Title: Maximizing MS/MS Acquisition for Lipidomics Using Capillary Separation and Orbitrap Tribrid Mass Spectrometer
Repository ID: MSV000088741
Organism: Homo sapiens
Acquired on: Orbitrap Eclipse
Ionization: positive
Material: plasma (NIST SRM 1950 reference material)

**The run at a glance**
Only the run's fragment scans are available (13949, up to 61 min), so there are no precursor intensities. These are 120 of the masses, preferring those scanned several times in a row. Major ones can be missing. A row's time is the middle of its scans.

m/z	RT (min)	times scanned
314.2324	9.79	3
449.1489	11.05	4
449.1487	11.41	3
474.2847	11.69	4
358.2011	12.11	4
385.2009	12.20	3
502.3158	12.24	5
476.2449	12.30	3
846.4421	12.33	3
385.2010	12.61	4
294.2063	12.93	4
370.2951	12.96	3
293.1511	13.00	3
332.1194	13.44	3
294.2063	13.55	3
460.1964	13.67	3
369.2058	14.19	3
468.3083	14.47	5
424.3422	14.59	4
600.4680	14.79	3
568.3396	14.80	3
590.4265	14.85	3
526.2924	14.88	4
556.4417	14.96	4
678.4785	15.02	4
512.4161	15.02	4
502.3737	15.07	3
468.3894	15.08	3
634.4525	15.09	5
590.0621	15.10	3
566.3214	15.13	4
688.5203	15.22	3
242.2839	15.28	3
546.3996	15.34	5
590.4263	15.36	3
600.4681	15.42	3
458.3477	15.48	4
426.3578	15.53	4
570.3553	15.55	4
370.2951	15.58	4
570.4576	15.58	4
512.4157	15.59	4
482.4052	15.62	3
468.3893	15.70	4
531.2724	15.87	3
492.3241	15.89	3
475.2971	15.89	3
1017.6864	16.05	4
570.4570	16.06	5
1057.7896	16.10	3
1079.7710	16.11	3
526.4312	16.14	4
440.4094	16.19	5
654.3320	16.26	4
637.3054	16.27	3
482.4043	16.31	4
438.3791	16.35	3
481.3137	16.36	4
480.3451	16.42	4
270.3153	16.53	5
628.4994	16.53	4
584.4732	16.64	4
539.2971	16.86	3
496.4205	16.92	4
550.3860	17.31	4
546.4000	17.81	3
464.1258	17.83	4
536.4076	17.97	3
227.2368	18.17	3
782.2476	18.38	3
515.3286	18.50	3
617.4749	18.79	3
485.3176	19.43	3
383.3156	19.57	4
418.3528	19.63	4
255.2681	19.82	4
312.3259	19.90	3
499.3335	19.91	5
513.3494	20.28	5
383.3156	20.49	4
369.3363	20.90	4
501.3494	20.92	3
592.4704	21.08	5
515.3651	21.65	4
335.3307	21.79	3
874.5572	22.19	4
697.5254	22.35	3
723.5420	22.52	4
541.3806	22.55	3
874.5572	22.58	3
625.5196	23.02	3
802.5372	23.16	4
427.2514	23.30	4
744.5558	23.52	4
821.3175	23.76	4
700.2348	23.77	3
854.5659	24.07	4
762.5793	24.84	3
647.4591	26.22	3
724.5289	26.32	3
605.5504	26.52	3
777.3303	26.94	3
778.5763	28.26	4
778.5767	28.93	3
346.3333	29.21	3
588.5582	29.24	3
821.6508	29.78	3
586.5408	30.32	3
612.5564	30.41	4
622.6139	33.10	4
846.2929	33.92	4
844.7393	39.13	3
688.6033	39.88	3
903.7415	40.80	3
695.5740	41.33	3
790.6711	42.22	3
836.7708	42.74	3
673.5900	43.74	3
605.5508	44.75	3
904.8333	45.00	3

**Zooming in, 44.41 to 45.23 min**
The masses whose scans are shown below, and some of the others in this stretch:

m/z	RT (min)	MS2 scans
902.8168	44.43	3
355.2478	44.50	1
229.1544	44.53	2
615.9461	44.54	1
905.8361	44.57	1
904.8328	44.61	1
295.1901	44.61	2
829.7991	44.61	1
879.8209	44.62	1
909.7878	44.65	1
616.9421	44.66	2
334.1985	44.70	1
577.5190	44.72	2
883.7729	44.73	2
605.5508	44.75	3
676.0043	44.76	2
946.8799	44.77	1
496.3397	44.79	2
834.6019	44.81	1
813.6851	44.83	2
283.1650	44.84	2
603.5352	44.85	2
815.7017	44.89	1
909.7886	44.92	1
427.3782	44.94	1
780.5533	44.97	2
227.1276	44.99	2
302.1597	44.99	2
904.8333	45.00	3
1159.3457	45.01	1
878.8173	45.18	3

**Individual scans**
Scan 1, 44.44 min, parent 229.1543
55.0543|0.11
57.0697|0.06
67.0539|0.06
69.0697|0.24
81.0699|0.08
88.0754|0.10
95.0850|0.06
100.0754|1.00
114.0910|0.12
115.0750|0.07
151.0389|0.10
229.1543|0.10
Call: Tentative composition C11H21N2O3+. Estimated probability 0.81.
Peaks:
- 229.1543 = C11H21N2O3+ precursor
- 115.0750 = C6H11O2+
- 114.0910 = C6H12NO+
- 100.0754 = C5H10NO+
- 95.0850 = C7H11+
- 88.0754 = C4H10NO+
- 81.0699 = C6H9+
- 69.0697 = C5H9+
- 67.0539 = C5H7+
- 57.0697 = C4H9+
- 55.0543 = C4H7+

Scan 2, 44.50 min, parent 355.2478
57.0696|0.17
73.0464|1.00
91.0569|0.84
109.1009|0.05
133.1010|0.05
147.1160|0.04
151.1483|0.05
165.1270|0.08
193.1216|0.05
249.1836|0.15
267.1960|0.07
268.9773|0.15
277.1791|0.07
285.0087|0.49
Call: Likely siloxane background ion. Estimated probability 0.95.

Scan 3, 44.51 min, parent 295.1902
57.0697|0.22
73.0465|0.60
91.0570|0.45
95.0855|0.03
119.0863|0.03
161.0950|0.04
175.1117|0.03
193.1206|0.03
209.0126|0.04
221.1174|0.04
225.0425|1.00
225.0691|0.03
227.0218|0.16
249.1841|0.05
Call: Likely siloxane background ion. Estimated probability 0.95.

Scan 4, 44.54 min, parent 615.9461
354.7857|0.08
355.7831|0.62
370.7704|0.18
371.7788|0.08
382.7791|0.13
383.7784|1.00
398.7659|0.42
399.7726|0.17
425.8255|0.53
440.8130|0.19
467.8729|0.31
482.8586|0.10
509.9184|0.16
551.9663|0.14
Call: Likely inorganic or metal-containing ion. Estimated probability 0.80.

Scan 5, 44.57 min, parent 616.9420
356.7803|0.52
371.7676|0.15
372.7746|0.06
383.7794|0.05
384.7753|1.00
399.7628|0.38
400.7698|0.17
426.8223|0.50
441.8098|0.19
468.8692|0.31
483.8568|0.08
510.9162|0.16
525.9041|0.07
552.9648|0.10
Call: Likely inorganic or metal-containing ion. Estimated probability 0.80.

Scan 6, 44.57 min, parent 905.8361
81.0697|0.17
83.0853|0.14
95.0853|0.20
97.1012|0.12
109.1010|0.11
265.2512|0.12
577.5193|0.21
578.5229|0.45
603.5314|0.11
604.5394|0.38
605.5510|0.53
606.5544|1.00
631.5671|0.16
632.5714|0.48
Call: Tentative composition C57H110NO6+.

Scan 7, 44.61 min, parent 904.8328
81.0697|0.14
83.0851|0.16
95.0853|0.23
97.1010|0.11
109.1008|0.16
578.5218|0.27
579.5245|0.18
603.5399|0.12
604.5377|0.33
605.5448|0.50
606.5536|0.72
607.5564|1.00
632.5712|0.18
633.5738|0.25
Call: The ion is C57H110NO6+.

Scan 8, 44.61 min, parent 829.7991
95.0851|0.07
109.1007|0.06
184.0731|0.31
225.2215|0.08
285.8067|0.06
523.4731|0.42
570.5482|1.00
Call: Small ions: 109.1007 C8H13+, 95.0851 C7H11+.

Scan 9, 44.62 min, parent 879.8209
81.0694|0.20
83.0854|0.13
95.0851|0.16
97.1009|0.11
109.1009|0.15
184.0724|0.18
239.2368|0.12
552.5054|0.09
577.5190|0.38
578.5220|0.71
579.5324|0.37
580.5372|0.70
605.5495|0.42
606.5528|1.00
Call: Small ions: 109.1009 C8H13+, 97.1009 C7H13+, 95.0851 C7H11+, 83.0854 C6H11+, 81.0694 C6H9+.

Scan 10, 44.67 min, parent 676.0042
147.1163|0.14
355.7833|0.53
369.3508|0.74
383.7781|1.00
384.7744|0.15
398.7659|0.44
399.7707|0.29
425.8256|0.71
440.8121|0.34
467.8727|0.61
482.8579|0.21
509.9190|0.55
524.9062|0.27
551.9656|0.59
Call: Likely inorganic or metal-containing ion. Estimated probability 0.80.

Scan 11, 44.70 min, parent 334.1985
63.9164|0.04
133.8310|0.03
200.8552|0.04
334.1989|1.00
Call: Tentative composition C17H29NNaO4+. This ion alone may not settle the call.

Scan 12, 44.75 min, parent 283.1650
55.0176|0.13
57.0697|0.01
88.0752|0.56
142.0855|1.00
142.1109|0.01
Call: Tentative composition C14H23N2O4+. Estimated probability 0.74.
Peaks:
- 142.0855 = C7H12NO2+
- 88.0752 = C4H10NO+
- 55.0176 = C3H3O+

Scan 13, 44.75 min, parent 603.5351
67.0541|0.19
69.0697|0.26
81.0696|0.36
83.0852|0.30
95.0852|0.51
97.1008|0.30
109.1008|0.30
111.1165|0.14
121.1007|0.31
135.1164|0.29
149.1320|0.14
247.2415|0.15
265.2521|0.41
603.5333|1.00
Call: C39H71O4+; most likely C39H72O5 as [M+H-H2O]+. No structure assigned. Estimated probability 0.93.
Peaks:
- 603.5333 = C39H71O4+ precursor
- 265.2521 = C18H33O+
- 247.2415 = C18H31+
- 149.1320 = C11H17+
- 135.1164 = C10H15+
- 121.1007 = C9H13+
- 111.1165 = C8H15+
- 109.1008 = C8H13+
- 97.1008 = C7H13+
- 95.0852 = C7H11+
- 83.0852 = C6H11+
- 81.0696 = C6H9+
- 69.0697 = C5H9+
- 67.0541 = C5H7+

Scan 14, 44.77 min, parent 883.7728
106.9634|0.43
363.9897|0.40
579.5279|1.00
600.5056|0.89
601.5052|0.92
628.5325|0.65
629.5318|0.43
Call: Tentative composition C55H104NaO6+. Much of the strong signal is not assigned to this ion.

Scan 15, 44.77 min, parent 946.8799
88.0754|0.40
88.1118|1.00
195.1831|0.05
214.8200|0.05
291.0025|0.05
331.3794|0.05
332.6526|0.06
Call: Tentative composition C60H116NO6+. Estimated probability 0.82.

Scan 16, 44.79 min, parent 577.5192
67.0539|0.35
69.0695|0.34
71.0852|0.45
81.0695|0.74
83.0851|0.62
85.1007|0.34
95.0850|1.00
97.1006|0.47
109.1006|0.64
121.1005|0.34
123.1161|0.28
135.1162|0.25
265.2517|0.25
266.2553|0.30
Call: C37H69O4+; most likely C37H70O5 as [M+H-H2O]+. No structure assigned. Estimated probability 0.93. Class: Glycerolipids.
Peaks:
- 265.2517 = C18H33O+
- 135.1162 = C10H15+
- 123.1161 = C9H15+
- 121.1005 = C9H13+
- 109.1006 = C8H13+
- 97.1006 = C7H13+
- 95.0850 = C7H11+
- 85.1007 = C6H13+
- 83.0851 = C6H11+
- 81.0695 = C6H9+
- 71.0852 = C5H11+
- 69.0695 = C5H9+
- 67.0539 = C5H7+

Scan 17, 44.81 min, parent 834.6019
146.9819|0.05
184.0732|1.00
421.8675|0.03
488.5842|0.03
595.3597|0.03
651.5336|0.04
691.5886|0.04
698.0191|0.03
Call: C48H85NO8P+; most likely C48H84NO8P as [M+H]+. No structure assigned. Estimated probability 0.95.
Peaks:
- 184.0732 = C5H15NO4P+

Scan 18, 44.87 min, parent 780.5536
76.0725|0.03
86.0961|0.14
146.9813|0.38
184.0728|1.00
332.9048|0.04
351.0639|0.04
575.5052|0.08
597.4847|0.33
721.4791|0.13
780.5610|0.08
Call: The ion is C42H80NNaO8P+. Estimated probability 0.99.
Peaks:
- 146.9813 = C2H5NaO4P+
- 86.0961 = C5H12N+

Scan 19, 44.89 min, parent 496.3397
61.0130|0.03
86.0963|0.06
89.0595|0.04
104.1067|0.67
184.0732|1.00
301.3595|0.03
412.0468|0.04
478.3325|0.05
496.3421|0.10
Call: LPC 16:0, C24H50NO7P, [M+H]+; lysophosphatidylcholine by its class-specific fragments.
Peaks:
- 496.3421 = C24H51NO7P+ precursor
- 184.0732 = C5H15NO4P+
- 104.1067 = C5H14NO+
- 86.0963 = C5H12N+

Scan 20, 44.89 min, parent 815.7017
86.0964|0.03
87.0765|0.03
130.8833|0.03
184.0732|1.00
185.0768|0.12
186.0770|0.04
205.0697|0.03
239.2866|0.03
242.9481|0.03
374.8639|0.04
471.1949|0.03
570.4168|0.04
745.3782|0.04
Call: sphingomyelin; SM 42:1;O2; C47H95N2O6P; [M+H]+.
Peaks:
- 184.0732 = C5H15NO4P+

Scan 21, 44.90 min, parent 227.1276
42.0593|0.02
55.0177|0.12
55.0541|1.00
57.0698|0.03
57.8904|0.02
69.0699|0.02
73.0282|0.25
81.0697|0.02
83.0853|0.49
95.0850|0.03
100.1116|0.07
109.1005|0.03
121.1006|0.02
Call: C12H19O4+; most likely C12H18O4 as [M+H]+. No structure assigned. Estimated probability 0.98.
Possible structures for C12H18O4 [M+H]+ (probability):
- 1,6-Bis(acryloyloxy)hexane, C=CC(=O)OCCCCCCOC(=O)C=C: 0.49
- (3-methyl-5-prop-2-enoyloxypentyl) prop-2-enoate, C=CC(=O)OCCC(C)CCOC(=O)C=C: 0.07
- 2-prop-2-enoyloxyhexyl prop-2-enoate, C=CC(=O)OCC(CCCC)OC(=O)C=C: 0.04
- 5-prop-2-enoyloxyhexyl prop-2-enoate, C=CC(=O)OCCCCC(C)OC(=O)C=C: 0.04
- not listed: 0.36
Peaks:
- 83.0853 = C6H11+
- 73.0282 = C3H5O2+
- 55.0541 = C4H7+
- 55.0177 = C3H3O+

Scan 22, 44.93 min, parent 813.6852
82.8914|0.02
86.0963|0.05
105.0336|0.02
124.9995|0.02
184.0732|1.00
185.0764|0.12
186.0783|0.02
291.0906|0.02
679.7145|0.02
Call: sphingomyelin; SM 42:2;O2; C47H93N2O6P; [M+H]+. Sum composition; the individual chains are not resolved.
Peaks:
- 184.0732 = C5H15NO4P+
- 86.0963 = C5H12N+

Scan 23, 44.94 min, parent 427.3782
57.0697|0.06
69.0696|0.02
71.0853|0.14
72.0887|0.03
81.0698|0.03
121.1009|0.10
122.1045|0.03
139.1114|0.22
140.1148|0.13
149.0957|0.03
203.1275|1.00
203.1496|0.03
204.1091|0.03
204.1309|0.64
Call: C26H51O4+; most likely C26H50O4 as [M+H]+. No structure assigned. Estimated probability 0.99.
Peaks:
- 203.1275 = C10H19O4+
- 139.1114 = C9H15O+
- 121.1009 = C9H13+
- 71.0853 = C5H11+
- 57.0697 = C4H9+

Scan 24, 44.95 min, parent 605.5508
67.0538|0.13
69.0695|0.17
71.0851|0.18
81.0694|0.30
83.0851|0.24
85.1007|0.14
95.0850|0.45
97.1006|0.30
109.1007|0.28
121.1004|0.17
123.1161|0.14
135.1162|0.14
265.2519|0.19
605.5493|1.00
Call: The ion is C39H73O4+. Estimated probability 1.00.
Peaks:
- 605.5493 = C39H73O4+ precursor
- 265.2519 = C18H33O+
- 135.1162 = C10H15+
- 123.1161 = C9H15+
- 121.1004 = C9H13+
- 109.1007 = C8H13+
- 97.1006 = C7H13+
- 95.0850 = C7H11+
- 85.1007 = C6H13+
- 83.0851 = C6H11+
- 81.0694 = C6H9+
- 71.0851 = C5H11+
- 69.0695 = C5H9+
- 67.0538 = C5H7+

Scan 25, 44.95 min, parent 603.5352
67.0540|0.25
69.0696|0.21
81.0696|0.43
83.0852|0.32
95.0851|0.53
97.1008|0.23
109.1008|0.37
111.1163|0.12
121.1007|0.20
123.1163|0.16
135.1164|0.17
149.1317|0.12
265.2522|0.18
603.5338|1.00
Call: The ion is C39H71O4+. Estimated probability 0.99.
Peaks:
- 603.5338 = C39H71O4+ precursor
- 265.2522 = C18H33O+
- 149.1317 = C11H17+
- 135.1164 = C10H15+
- 123.1163 = C9H15+
- 121.1007 = C9H13+
- 111.1163 = C8H15+
- 109.1008 = C8H13+
- 97.1008 = C7H13+
- 95.0851 = C7H11+
- 83.0852 = C6H11+
- 81.0696 = C6H9+
- 69.0696 = C5H9+
- 67.0540 = C5H7+

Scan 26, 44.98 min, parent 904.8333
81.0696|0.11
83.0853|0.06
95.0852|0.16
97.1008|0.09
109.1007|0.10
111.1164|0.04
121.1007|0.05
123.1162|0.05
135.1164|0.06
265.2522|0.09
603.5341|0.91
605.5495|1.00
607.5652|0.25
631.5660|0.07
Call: Level 3: TG 54:2 | C57H106O6 | [M+NH4]+.
Peaks:
- 631.5660 = C41H75O4+
- 607.5652 = C39H75O4+
- 605.5495 = C39H73O4+
- 603.5341 = C39H71O4+
- 265.2522 = C18H33O+
- 135.1164 = C10H15+
- 123.1162 = C9H15+
- 121.1007 = C9H13+
- 111.1164 = C8H15+
- 109.1007 = C8H13+
- 97.1008 = C7H13+
- 95.0852 = C7H11+
- 83.0853 = C6H11+
- 81.0696 = C6H9+

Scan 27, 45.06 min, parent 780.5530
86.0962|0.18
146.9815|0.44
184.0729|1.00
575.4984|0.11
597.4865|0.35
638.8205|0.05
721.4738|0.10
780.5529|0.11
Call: The ion is C42H80NNaO8P+. Estimated probability 0.99.
Peaks:
- 780.5529 = C42H80NNaO8P+ precursor
- 721.4738 = C39H71NaO8P+
- 597.4865 = C39H65O4+
- 575.4984 = C35H68NaO4+
- 146.9815 = C2H5NaO4P+
- 86.0962 = C5H12N+

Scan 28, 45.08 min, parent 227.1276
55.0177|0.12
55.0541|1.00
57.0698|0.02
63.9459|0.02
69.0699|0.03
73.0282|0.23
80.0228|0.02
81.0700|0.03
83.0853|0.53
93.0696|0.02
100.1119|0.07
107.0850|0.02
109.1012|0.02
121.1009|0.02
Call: C12H19O4+; most likely C12H18O4 as [M+H]+. No structure assigned. Estimated probability 0.98.
Possible structures for C12H18O4 [M+H]+ (probability):
- 1,6-Bis(acryloyloxy)hexane, C=CC(=O)OCCCCCCOC(=O)C=C: 0.49
- (3-methyl-5-prop-2-enoyloxypentyl) prop-2-enoate, C=CC(=O)OCCC(C)CCOC(=O)C=C: 0.07
- 2-prop-2-enoyloxyhexyl prop-2-enoate, C=CC(=O)OCC(CCCC)OC(=O)C=C: 0.04
- 5-prop-2-enoyloxyhexyl prop-2-enoate, C=CC(=O)OCCCCC(C)OC(=O)C=C: 0.04
- not listed: 0.36
Peaks:
- 83.0853 = C6H11+
- 73.0282 = C3H5O2+
- 55.0541 = C4H7+
- 55.0177 = C3H3O+

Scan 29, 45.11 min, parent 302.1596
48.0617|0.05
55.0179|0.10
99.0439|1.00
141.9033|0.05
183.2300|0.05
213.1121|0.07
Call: C14H24NO6+; most likely C14H20O6 as [M+NH4]+. No structure assigned. Estimated probability 0.96.
Peaks:
- 213.1121 = C11H17O4+
- 99.0439 = C5H7O2+
- 55.0179 = C3H3O+

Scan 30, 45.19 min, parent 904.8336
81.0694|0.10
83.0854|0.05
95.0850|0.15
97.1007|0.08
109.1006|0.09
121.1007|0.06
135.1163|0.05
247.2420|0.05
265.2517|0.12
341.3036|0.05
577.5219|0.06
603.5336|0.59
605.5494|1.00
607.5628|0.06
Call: Level 3: TG 54:2 | C57H106O6 | [M+NH4]+.
Peaks:
- 607.5628 = C39H75O4+
- 605.5494 = C39H73O4+
- 603.5336 = C39H71O4+
- 341.3036 = C21H41O3+
- 265.2517 = C18H33O+
- 247.2420 = C18H31+
- 135.1163 = C10H15+
- 121.1007 = C9H13+
- 109.1006 = C8H13+
- 97.1007 = C7H13+
- 95.0850 = C7H11+
- 83.0854 = C6H11+
- 81.0694 = C6H9+

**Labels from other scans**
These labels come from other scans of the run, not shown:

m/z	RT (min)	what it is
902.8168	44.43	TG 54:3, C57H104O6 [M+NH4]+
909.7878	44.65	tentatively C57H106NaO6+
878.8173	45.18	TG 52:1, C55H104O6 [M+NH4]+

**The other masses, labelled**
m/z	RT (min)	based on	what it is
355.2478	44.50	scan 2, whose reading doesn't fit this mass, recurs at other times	not assigned (perhaps background, or a peak's tail)
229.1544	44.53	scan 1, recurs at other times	tentatively C11H21N2O3+ (perhaps background, or a peak's tail)
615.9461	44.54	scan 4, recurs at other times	probably an inorganic or metal-containing ion (perhaps background, or a peak's tail)
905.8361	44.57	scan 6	perhaps an isotope peak of C57H110NO6+
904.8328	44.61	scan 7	probably C57H110NO6+
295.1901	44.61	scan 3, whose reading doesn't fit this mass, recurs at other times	not assigned (perhaps background, or a peak's tail)
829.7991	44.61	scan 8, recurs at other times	not assigned (perhaps background, or a peak's tail)
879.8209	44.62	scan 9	not assigned
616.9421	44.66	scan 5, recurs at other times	probably an inorganic or metal-containing ion (perhaps background, or a peak's tail)
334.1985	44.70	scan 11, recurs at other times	tentatively C17H29NNaO4+ (perhaps background, or a peak's tail)
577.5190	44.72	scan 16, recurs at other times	probably C37H70O5 [M+H-H2O]+ (perhaps background, or a peak's tail)
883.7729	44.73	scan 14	tentatively C55H104NaO6+ (the spectrum may be mixed)
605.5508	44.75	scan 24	C39H73O4+
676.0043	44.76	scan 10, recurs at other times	probably an inorganic or metal-containing ion (perhaps background, or a peak's tail)
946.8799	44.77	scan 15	tentatively C60H116NO6+
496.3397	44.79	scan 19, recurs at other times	LPC 16:0, C24H50NO7P [M+H]+ (perhaps background, or a peak's tail)
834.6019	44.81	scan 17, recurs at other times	probably C48H84NO8P [M+H]+ (perhaps background, or a peak's tail)
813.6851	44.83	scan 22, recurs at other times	SM 42:2;O2, C47H93N2O6P [M+H]+ (perhaps background, or a peak's tail)
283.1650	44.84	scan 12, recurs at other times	tentatively C14H23N2O4+ (perhaps background, or a peak's tail)
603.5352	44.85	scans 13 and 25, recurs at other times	probably C39H72O5 [M+H-H2O]+ (perhaps background, or a peak's tail)
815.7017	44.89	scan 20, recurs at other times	SM 42:1;O2, C47H95N2O6P [M+H]+ (perhaps background, or a peak's tail)
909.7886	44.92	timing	probably [M+Na]+ of the molecule that gives 904.8333 (TG 54:2)
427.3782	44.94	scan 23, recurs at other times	probably C26H50O4 [M+H]+ (perhaps background, or a peak's tail)
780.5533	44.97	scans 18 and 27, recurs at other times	C42H80NNaO8P+ (perhaps background, or a peak's tail)
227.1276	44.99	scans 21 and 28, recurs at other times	probably C12H18O4 [M+H]+ (perhaps background, or a peak's tail)
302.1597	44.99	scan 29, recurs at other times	probably C14H20O6 [M+NH4]+ (perhaps background, or a peak's tail)
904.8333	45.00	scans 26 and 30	TG 54:2, C57H106O6 [M+NH4]+
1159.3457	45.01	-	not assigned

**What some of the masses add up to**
- At 45.00 min, 2 masses probably come from one molecule, TG 54:2 (C57H106O6): 904.8333 [M+NH4]+ and 909.7886 [M+Na]+.